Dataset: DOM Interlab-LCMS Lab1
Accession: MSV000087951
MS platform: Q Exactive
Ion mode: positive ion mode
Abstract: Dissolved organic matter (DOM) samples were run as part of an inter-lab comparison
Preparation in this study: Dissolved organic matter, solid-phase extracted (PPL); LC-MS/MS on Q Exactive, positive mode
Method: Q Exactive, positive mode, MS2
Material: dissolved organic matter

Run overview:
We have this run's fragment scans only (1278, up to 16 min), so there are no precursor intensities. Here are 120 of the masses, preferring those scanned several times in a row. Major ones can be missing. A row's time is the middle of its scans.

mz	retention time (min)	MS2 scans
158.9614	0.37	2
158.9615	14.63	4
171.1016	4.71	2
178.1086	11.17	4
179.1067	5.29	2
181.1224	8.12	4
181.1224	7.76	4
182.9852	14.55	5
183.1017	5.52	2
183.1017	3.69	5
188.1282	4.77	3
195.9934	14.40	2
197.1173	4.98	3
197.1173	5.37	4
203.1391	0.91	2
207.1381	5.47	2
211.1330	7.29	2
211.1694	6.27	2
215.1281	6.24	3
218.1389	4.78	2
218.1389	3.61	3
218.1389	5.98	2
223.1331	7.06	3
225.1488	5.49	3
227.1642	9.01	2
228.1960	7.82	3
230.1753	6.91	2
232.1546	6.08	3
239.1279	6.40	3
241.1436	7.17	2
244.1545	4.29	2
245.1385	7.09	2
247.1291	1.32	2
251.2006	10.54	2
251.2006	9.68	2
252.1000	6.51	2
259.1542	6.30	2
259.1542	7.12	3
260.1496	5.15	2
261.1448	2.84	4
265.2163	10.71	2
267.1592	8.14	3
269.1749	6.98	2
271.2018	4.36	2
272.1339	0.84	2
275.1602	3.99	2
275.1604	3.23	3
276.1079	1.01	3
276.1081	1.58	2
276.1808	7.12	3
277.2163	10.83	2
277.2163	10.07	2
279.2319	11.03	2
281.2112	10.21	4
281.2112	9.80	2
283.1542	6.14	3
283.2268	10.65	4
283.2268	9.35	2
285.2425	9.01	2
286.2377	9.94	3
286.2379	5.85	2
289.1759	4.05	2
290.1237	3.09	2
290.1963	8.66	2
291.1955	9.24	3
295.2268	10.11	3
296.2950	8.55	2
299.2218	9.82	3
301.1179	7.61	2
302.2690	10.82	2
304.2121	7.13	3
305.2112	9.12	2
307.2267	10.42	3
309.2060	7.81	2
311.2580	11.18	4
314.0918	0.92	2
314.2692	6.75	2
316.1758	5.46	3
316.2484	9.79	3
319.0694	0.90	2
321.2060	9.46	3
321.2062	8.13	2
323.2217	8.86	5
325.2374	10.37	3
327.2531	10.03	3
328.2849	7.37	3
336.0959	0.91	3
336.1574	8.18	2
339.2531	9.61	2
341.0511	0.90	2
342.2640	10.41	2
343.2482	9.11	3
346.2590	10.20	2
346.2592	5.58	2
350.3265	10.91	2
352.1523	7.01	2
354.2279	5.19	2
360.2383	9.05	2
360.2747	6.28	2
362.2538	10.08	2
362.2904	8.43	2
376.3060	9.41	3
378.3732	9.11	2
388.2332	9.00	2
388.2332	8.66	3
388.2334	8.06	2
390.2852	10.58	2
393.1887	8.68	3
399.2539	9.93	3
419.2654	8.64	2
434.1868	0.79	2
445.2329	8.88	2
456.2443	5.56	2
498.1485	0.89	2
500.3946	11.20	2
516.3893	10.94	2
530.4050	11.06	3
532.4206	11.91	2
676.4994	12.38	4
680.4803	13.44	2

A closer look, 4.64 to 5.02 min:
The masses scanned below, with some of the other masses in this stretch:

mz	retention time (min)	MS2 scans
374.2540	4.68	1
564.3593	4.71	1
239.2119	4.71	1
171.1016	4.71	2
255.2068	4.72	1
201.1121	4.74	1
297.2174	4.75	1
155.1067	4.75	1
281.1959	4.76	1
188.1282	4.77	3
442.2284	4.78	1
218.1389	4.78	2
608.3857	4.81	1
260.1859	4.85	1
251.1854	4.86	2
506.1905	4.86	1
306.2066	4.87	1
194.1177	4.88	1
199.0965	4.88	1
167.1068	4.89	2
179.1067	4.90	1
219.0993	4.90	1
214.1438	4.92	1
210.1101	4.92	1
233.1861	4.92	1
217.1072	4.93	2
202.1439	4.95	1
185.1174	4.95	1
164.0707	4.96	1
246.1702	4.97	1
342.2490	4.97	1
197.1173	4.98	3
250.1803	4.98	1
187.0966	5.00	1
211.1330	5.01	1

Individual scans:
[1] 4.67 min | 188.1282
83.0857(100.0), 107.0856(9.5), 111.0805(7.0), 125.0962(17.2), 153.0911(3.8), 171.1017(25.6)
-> Ion C9H18NO3+, likely [M+NH4]+ of C9H14O3; structure open. (p = 0.86).
Assigned peaks: m/z 83.0857 C6H11+; m/z 107.0856 C8H11+; m/z 111.0805 C7H11O+ (C2H7NO2 lost); m/z 125.0962 C8H13O+ (CH5NO2 lost); m/z 171.1017 C9H15O3+ (NH3 lost)

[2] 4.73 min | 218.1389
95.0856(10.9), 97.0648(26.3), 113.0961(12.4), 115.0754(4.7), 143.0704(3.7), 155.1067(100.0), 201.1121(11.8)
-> Composition C10H20NO4+; not identified further. (p = 1.00).
Assigned peaks: m/z 95.0856 C7H11+; m/z 97.0648 C6H9O+; m/z 113.0961 C7H13O+; m/z 115.0754 C6H11O2+; m/z 155.1067 C9H15O2+ (CH5NO2 lost); m/z 201.1121 C10H17O4+ (NH3 lost)

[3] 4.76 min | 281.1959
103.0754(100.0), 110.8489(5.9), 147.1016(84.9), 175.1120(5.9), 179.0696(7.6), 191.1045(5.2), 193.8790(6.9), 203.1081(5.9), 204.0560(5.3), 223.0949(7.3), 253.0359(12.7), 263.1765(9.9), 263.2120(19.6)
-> Candidate ion formulas, none certain: C13H29O6+ 0.39. By mass alone: 147.1016 C7H15O3+, 103.0754 C5H11O2+.

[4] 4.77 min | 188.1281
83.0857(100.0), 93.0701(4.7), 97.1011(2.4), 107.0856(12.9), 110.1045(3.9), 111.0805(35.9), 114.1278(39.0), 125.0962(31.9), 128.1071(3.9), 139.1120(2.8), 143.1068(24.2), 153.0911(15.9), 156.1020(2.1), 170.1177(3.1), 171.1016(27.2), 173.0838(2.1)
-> Composition C9H18NO3+; not identified further. (p = 1.00).
Assigned peaks: m/z 83.0857 C6H11+; m/z 93.0701 C7H9+; m/z 107.0856 C8H11+; m/z 111.0805 C7H11O+ (C2H7NO2 lost); m/z 125.0962 C8H13O+ (CH5NO2 lost); m/z 143.1068 C8H15O2+ (CH3NO lost); m/z 153.0911 C9H13O2+ (H2O + NH3 lost); m/z 171.1016 C9H15O3+ (NH3 lost)

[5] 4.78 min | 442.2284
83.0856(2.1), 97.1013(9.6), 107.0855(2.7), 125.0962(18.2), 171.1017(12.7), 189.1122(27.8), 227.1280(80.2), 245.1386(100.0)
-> A weak lead: MGMG 9:1;O2, C18H32O11, [M+NH4]+. (p = 0.78).
Assigned peaks: m/z 97.1013 C7H13+; m/z 125.0962 C8H13O+; m/z 171.1017 C9H15O3+; m/z 189.1122 C9H17O4+; m/z 227.1280 C12H19O4+; m/z 245.1386 C12H21O5+

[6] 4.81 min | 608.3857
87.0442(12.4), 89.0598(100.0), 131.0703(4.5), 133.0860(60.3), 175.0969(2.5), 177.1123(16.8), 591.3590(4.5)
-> Formula C26H54O14, ion [M+NH4]+. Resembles HO-PEG13-OH (OCCOCCOCCOCCOCCOCCOCCOCCOCCOCCOCCOCCOCCO) but not peak for peak; possibly an isomer.
Assigned peaks: m/z 87.0442 C4H7O2+; m/z 89.0598 C4H9O2+; m/z 133.0860 C6H13O3+; m/z 177.1123 C8H17O4+

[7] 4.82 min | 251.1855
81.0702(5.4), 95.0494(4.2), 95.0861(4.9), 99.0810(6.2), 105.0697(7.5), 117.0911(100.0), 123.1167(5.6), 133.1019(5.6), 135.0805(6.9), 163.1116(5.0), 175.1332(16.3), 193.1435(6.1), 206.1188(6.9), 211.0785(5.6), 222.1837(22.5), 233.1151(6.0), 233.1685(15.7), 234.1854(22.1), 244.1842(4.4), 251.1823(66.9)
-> Candidate ion formulas, none certain: C12H27O5+ 0.50. If right, neutral C12H26O5, [M+H]+. Under C12H27O5+: assigned product ions: 193.1435 C9H21O4+, 175.1332 C9H19O3+, 163.1116 C11H15O+, 135.0805 C9H11O+, 133.1019 C10H13+, 123.1167 C9H15+, 117.0911 C6H13O2+, 105.0697 C8H9+, 99.0810 C6H11O+, 95.0861 C7H11+, 95.0494 C6H7O+, 81.0702 C6H9+.

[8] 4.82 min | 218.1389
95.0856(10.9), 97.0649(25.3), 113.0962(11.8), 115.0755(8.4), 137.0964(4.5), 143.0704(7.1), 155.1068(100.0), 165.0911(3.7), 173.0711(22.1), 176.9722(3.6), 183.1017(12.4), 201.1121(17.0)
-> Composition C10H20NO4+; not identified further. (p = 1.00).
Assigned peaks: m/z 95.0856 C7H11+; m/z 97.0649 C6H9O+; m/z 113.0962 C7H13O+; m/z 115.0755 C6H11O2+; m/z 137.0964 C9H13O+; m/z 143.0704 C7H11O3+ (C3H9NO lost); m/z 155.1068 C9H15O2+ (CH5NO2 lost); m/z 183.1017 C10H15O3+ (H2O + NH3 lost); m/z 201.1121 C10H17O4+ (NH3 lost)

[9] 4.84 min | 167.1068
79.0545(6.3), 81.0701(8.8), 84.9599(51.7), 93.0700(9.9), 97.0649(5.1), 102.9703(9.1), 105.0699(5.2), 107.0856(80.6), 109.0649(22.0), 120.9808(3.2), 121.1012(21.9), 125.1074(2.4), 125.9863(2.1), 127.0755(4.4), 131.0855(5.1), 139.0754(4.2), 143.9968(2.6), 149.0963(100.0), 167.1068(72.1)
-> Composition C10H15O2+; not identified further. (p = 1.00).
Assigned peaks: m/z 79.0545 C6H7+ (C4H8O2 lost); m/z 81.0701 C6H9+ (C4H6O2 lost); m/z 93.0700 C7H9+ (C3H6O2 lost); m/z 97.0649 C6H9O+ (C4H6O lost); m/z 105.0699 C8H9+ (C2H6O2 lost); m/z 107.0856 C8H11+ (C2H4O2 lost); m/z 109.0649 C7H9O+ (C3H6O lost); m/z 127.0755 C7H11O2+ (C3H4 lost); m/z 131.0855 C10H11+ (2 H2O lost); m/z 139.0754 C8H11O2+ (C2H4 lost); m/z 149.0963 C10H13O+ (H2O lost); m/z 167.1068 C10H15O2+ (precursor)

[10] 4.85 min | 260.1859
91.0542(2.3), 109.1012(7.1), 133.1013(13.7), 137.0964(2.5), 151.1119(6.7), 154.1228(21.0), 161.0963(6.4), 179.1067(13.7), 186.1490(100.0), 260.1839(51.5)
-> Candidate ion formulas, none certain: C13H26NO4+ 0.86. Under C13H26NO4+: assigned product ions: 186.1490 C10H20NO2+, 179.1067 C11H15O2+, 161.0963 C11H13O+, 154.1228 C9H16NO+, 151.1119 C10H15O+, 133.1013 C10H13+, 109.1012 C8H13+.

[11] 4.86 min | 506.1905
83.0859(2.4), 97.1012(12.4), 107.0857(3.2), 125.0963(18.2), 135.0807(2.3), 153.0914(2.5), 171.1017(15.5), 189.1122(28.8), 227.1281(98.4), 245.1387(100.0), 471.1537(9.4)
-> A weak lead: SQMG 9:1;O2, C18H32O13S, [M+NH4]+. (p = 0.57).
Assigned peaks: m/z 97.1012 C7H13+; m/z 125.0963 C8H13O+; m/z 171.1017 C9H15O3+; m/z 189.1122 C9H17O4+; m/z 227.1281 C12H19O4+; m/z 245.1387 C12H21O5+; m/z 471.1537 C18H31O12S+ (H2O + NH3 lost)

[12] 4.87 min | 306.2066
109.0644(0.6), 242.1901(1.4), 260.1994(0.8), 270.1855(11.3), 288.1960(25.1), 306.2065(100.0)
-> Composition C18H28NO3+; not identified further. (p = 1.00).
Assigned peaks: m/z 242.1901 C17H24N+ (CH2O2 + H2O lost); m/z 270.1855 C18H24NO+ (2 H2O lost); m/z 288.1960 C18H26NO2+ (H2O lost); m/z 306.2065 C18H28NO3+ (precursor)

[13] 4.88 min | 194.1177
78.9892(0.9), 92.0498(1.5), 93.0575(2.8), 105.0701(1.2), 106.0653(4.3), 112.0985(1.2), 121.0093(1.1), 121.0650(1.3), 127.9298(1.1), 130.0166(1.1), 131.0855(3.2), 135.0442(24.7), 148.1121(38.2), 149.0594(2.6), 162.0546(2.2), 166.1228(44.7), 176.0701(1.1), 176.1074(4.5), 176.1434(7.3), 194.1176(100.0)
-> Ion C11H16NO2+, likely [M+H]+ of C11H15NO2; structure open. (p = 0.95). Class: Pyridines and derivatives.
Assigned peaks: m/z 106.0653 C7H8N+ (C4H8O2 lost); m/z 131.0855 C10H11+ (CH5NO2 lost); m/z 135.0442 C8H7O2+ (C3H9N lost); m/z 148.1121 C10H14N+ (CH2O2 lost); m/z 149.0594 C9H9O2+ (C2H7N lost); m/z 166.1228 C10H16NO+ (CO lost); m/z 176.1074 C11H14NO+ (H2O lost); m/z 194.1176 C11H16NO2+ (precursor)

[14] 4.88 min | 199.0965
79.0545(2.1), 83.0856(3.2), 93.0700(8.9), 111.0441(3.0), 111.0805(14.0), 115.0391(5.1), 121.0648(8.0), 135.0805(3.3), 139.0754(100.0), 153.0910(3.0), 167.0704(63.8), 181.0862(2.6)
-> Ion C10H15O4+, likely [M+H]+ of C10H14O4; structure open. (p = 0.87).
Assigned peaks: m/z 93.0700 C7H9+; m/z 111.0805 C7H11O+ (C3H4O3 lost); m/z 115.0391 C5H7O3+ (C5H8O lost); m/z 121.0648 C8H9O+ (C2H6O3 lost); m/z 139.0754 C8H11O2+ (C2H4O2 lost); m/z 167.0704 C9H11O3+ (CH4O lost)

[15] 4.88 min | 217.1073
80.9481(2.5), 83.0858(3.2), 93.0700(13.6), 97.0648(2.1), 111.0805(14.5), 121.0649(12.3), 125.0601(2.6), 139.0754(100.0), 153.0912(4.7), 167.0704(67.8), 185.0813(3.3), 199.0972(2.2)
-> Ion C10H17O5+, likely [M+H]+ of C10H16O5; structure open. (p = 0.98).
Assigned peaks: m/z 93.0700 C7H9+; m/z 111.0805 C7H11O+; m/z 121.0649 C8H9O+; m/z 139.0754 C8H11O2+ (C2H6O3 lost); m/z 153.0912 C9H13O2+ (CH2O2 + H2O lost); m/z 167.0704 C9H11O3+

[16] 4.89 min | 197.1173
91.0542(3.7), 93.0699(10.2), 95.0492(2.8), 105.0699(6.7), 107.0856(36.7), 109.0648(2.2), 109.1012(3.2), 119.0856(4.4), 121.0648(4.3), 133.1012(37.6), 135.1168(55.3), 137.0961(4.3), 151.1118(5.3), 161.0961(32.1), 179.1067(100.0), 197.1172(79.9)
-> Putatively Loliolide (C11H16O3, [M+H]+): CC1(C)CC(O)CC2(C)OC(=O)C=C12. Class: Organoheterocyclic compounds / Benzofurans.
Assigned peaks: m/z 91.0542 C7H7+; m/z 93.0699 C7H9+; m/z 95.0492 C6H7O+; m/z 105.0699 C8H9+ (C3H8O3 lost); m/z 107.0856 C8H11+ (C3H6O3 lost); m/z 109.0648 C7H9O+ (C4H8O2 lost); m/z 109.1012 C8H13+ (C3H4O3 lost); m/z 119.0856 C9H11+ (C2H6O3 lost); m/z 121.0648 C8H9O+ (C3H8O2 lost); m/z 133.1012 C10H13+ (CH2O2 + H2O lost); m/z 135.1168 C10H15+ (CH2O3 lost); m/z 137.0961 C9H13O+ (C2H4O2 lost); m/z 151.1118 C10H15O+ (CH2O2 lost); m/z 161.0961 C11H13O+ (2 H2O lost); m/z 179.1067 C11H15O2+ (H2O lost); m/z 197.1172 C11H17O3+ (precursor)

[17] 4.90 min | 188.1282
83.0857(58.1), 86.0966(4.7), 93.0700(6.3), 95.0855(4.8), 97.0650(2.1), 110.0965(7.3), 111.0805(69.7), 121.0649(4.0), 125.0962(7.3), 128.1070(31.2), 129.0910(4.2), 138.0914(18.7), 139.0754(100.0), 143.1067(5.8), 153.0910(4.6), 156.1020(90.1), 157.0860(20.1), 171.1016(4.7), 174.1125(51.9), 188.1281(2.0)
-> Composition C9H18NO3+; not identified further. (p = 1.00). Class: Fatty Acyls.
Assigned peaks: m/z 83.0857 C6H11+; m/z 86.0966 C5H12N+; m/z 93.0700 C7H9+; m/z 95.0855 C7H11+ (C2H7NO3 lost); m/z 110.0965 C7H12N+ (C2H6O3 lost); m/z 111.0805 C7H11O+ (C2H7NO2 lost); m/z 121.0649 C8H9O+; m/z 125.0962 C8H13O+ (CH5NO2 lost); m/z 128.1070 C7H14NO+ (C2H4O2 lost); m/z 129.0910 C7H13O2+ (C2H5NO lost); m/z 138.0914 C8H12NO+; m/z 139.0754 C8H11O2+; m/z 143.1067 C8H15O2+ (CH3NO lost); m/z 153.0910 C9H13O2+ (H2O + NH3 lost); m/z 156.1020 C8H14NO2+ (CH4O lost); m/z 157.0860 C8H13O3+ (CH5N lost); m/z 171.1016 C9H15O3+ (NH3 lost); m/z 174.1125 C8H16NO3+ (CH2 lost); m/z 188.1281 C9H18NO3+ (precursor)

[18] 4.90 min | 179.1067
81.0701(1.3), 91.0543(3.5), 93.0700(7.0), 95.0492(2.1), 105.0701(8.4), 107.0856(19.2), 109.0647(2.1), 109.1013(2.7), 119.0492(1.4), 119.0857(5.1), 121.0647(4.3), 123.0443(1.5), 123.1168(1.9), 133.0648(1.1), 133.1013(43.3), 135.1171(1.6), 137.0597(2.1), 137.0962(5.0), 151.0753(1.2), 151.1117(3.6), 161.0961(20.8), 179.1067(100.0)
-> Comes out with scan 16, and the two masses fit one molecule, C11H16O3, as [M+H]+ there and [M+H-H2O]+ here. So this ion is probably C11H15O2+.
Assigned peaks: m/z 91.0543 C7H7+ (C4H8O2 lost); m/z 93.0700 C7H9+ (C4H6O2 lost); m/z 95.0492 C6H7O+ (C5H8O lost); m/z 105.0701 C8H9+ (C3H6O2 lost); m/z 107.0856 C8H11+ (C3H4O2 lost); m/z 109.0647 C7H9O+ (C4H6O lost); m/z 109.1013 C8H13+ (C3H2O2 lost); m/z 119.0857 C9H11+ (C2H4O2 lost); m/z 121.0647 C8H9O+ (C3H6O lost); m/z 123.1168 C9H15+ (C2O2 lost); m/z 133.1013 C10H13+ (CH2O2 lost); m/z 137.0597 C8H9O2+ (C3H6 lost); m/z 137.0962 C9H13O+ (C2H2O lost); m/z 151.1117 C10H15O+ (CO lost); m/z 161.0961 C11H13O+ (H2O lost); m/z 179.1067 C11H15O2+ (precursor)

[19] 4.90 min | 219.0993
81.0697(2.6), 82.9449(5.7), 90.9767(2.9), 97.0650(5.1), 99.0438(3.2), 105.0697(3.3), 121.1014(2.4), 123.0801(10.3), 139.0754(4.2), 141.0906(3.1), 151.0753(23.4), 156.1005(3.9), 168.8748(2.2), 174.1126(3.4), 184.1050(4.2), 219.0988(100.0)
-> Elutes with scan 16, and the two masses fit one molecule, C11H16O3, as [M+H]+ there and [M+Na]+ here. [M+Na]+ of C11H16O3, probably Loliolide, CC1(C)CC(O)CC2(C)OC(=O)C=C12. (p = 0.79). Class: Benzofurans. This ion alone may not settle the call.
Assigned peaks: m/z 81.0697 C6H9+; m/z 97.0650 C6H9O+; m/z 99.0438 C5H7O2+; m/z 105.0697 C8H9+; m/z 123.0801 C8H11O+ (C3H5NaO2 lost); m/z 139.0754 C8H11O2+ (C3H5NaO lost); m/z 141.0906 C8H13O2+ (C3H3NaO lost); m/z 151.0753 C9H11O2+ (C2H5NaO lost); m/z 219.0988 C11H16NaO3+ (precursor)

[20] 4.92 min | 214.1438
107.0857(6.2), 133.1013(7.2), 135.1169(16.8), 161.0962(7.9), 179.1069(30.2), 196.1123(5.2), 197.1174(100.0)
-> Comes out with scan 16, and together they fit one molecule, C11H16O3, as [M+H]+ there and [M+NH4]+ here. [M+NH4]+ of C11H16O3, probably Loliolide, CC1(C)CC(O)CC2(C)OC(=O)C=C12. (p = 0.77).
Assigned peaks: m/z 107.0857 C8H11+; m/z 133.1013 C10H13+; m/z 135.1169 C10H15+ (CH5NO3 lost); m/z 161.0962 C11H13O+ (2 H2O + NH3 lost); m/z 179.1069 C11H15O2+ (H2O + NH3 lost); m/z 197.1174 C11H17O3+ (NH3 lost)
Ranked candidates for C11H16O3 [M+NH4]+: Loliolide, CC1(C)CC(O)CC2(C)OC(=O)C=C12, p=77%; 8-hydroxy-5,5-dimethyl-4-oxatricyclo[5.2.1.02,6]decan-3-one, CC1(C)OC(=O)C2C3CC(O)C(C3)C21, p=7%; something else, p=16%

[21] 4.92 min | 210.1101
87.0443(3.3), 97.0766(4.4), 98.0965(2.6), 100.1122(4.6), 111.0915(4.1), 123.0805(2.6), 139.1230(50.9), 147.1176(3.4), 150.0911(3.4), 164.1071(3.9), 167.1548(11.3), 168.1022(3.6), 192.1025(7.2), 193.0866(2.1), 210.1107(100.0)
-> Composition C9H17NNaO3+; not identified further. This ion alone may not settle the call.

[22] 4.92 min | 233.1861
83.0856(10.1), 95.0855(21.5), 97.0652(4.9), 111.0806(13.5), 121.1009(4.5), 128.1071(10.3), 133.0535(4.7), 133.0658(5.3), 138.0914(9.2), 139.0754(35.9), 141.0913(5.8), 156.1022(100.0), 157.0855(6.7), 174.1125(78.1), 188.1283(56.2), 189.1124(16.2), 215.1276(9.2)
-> Ion C11H25N2O3+, likely [M+NH4]+ of C11H21NO3; structure open. (p = 0.80).
Assigned peaks: m/z 83.0856 C6H11+; m/z 95.0855 C7H11+; m/z 97.0652 C6H9O+; m/z 111.0806 C7H11O+; m/z 128.1071 C7H14NO+; m/z 138.0914 C8H12NO+; m/z 141.0913 C8H13O2+; m/z 156.1022 C8H14NO2+; m/z 174.1125 C8H16NO3+ (C3H9N lost); m/z 188.1283 C9H18NO3+ (C2H7N lost)

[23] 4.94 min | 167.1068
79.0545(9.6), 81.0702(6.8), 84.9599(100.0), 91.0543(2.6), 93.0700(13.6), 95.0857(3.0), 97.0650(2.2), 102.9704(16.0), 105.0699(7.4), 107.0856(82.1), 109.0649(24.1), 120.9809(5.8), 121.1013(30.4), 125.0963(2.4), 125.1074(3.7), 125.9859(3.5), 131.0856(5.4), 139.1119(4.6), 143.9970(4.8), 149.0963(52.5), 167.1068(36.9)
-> Composition C10H15O2+; not identified further. Possibly formed in the source. (p = 1.00).
Assigned peaks: m/z 79.0545 C6H7+ (C4H8O2 lost); m/z 81.0702 C6H9+ (C4H6O2 lost); m/z 93.0700 C7H9+ (C3H6O2 lost); m/z 105.0699 C8H9+ (C2H6O2 lost); m/z 107.0856 C8H11+ (C2H4O2 lost); m/z 109.0649 C7H9O+ (C3H6O lost); m/z 131.0856 C10H11+ (2 H2O lost); m/z 139.1119 C9H15O+ (CO lost); m/z 149.0963 C10H13O+ (H2O lost); m/z 167.1068 C10H15O2+ (precursor)

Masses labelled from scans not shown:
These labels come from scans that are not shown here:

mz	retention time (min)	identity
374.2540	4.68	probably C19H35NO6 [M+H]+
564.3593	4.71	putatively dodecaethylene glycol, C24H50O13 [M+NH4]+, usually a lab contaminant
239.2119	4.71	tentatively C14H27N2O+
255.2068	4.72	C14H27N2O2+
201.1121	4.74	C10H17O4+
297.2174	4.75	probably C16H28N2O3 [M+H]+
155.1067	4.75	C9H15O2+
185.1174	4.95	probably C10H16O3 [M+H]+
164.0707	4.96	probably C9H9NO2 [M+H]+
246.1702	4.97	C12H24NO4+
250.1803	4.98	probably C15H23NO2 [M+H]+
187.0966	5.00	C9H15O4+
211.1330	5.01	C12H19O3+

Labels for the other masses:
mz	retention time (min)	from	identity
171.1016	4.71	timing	probably [M+H]+ of the molecule that gives 188.1282 (C9H14O3)
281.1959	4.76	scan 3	unlabelled
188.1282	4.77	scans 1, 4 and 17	probably C9H14O3 [M+NH4]+
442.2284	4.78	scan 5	tentatively MGMG 9:1;O2, C18H32O11 [M+NH4]+
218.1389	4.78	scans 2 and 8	C10H20NO4+
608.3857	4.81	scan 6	tentatively HO-PEG13-OH or an isomer, C26H54O14 [M+NH4]+, usually a lab contaminant
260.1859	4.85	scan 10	unlabelled
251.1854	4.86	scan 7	unlabelled
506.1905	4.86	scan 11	tentatively SQMG 9:1;O2, C18H32O13S [M+NH4]+
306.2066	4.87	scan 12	C18H28NO3+
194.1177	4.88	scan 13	probably C11H15NO2 [M+H]+
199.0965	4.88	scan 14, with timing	probably [M+H-H2O]+ of the molecule that gives 217.1072 (C10H16O5)
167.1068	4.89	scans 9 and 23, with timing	probably [M+H-H2O]+ of the molecule that gives 185.1174 (C10H16O3)
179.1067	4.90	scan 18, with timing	probably [M+H-H2O]+ of the molecule that gives 197.1173 (putatively Loliolide)
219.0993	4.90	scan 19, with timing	probably [M+Na]+ of the molecule that gives 197.1173 (putatively Loliolide)
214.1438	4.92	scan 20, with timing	probably [M+NH4]+ of the molecule that gives 197.1173 (putatively Loliolide)
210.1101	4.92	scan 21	probably C9H17NNaO3+
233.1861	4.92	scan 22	probably C11H21NO3 [M+NH4]+
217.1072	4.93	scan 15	probably C10H16O5 [M+H]+
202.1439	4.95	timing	probably [M+NH4]+ of the molecule that gives 185.1174 (C10H16O3)
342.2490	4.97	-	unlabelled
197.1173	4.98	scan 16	putatively Loliolide, C11H16O3 [M+H]+

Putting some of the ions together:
- At 4.77 min, 2 masses probably come from one molecule, C9H14O3: 188.1282 [M+NH4]+ and 171.1016 [M+H]+.
- At 4.93 min, 2 masses probably come from one molecule, C10H16O5: 217.1072 [M+H]+ and 199.0965 [M+H-H2O]+.
- At 4.95 min, 3 masses probably come from one molecule, C10H16O3: 185.1174 [M+H]+, 202.1439 [M+NH4]+ and 167.1068 [M+H-H2O]+.
- At 4.98 min, 4 masses probably come from one molecule, putatively Loliolide (C11H16O3): 197.1173 [M+H]+, 219.0993 [M+Na]+, 214.1438 [M+NH4]+ and 179.1067 [M+H-H2O]+.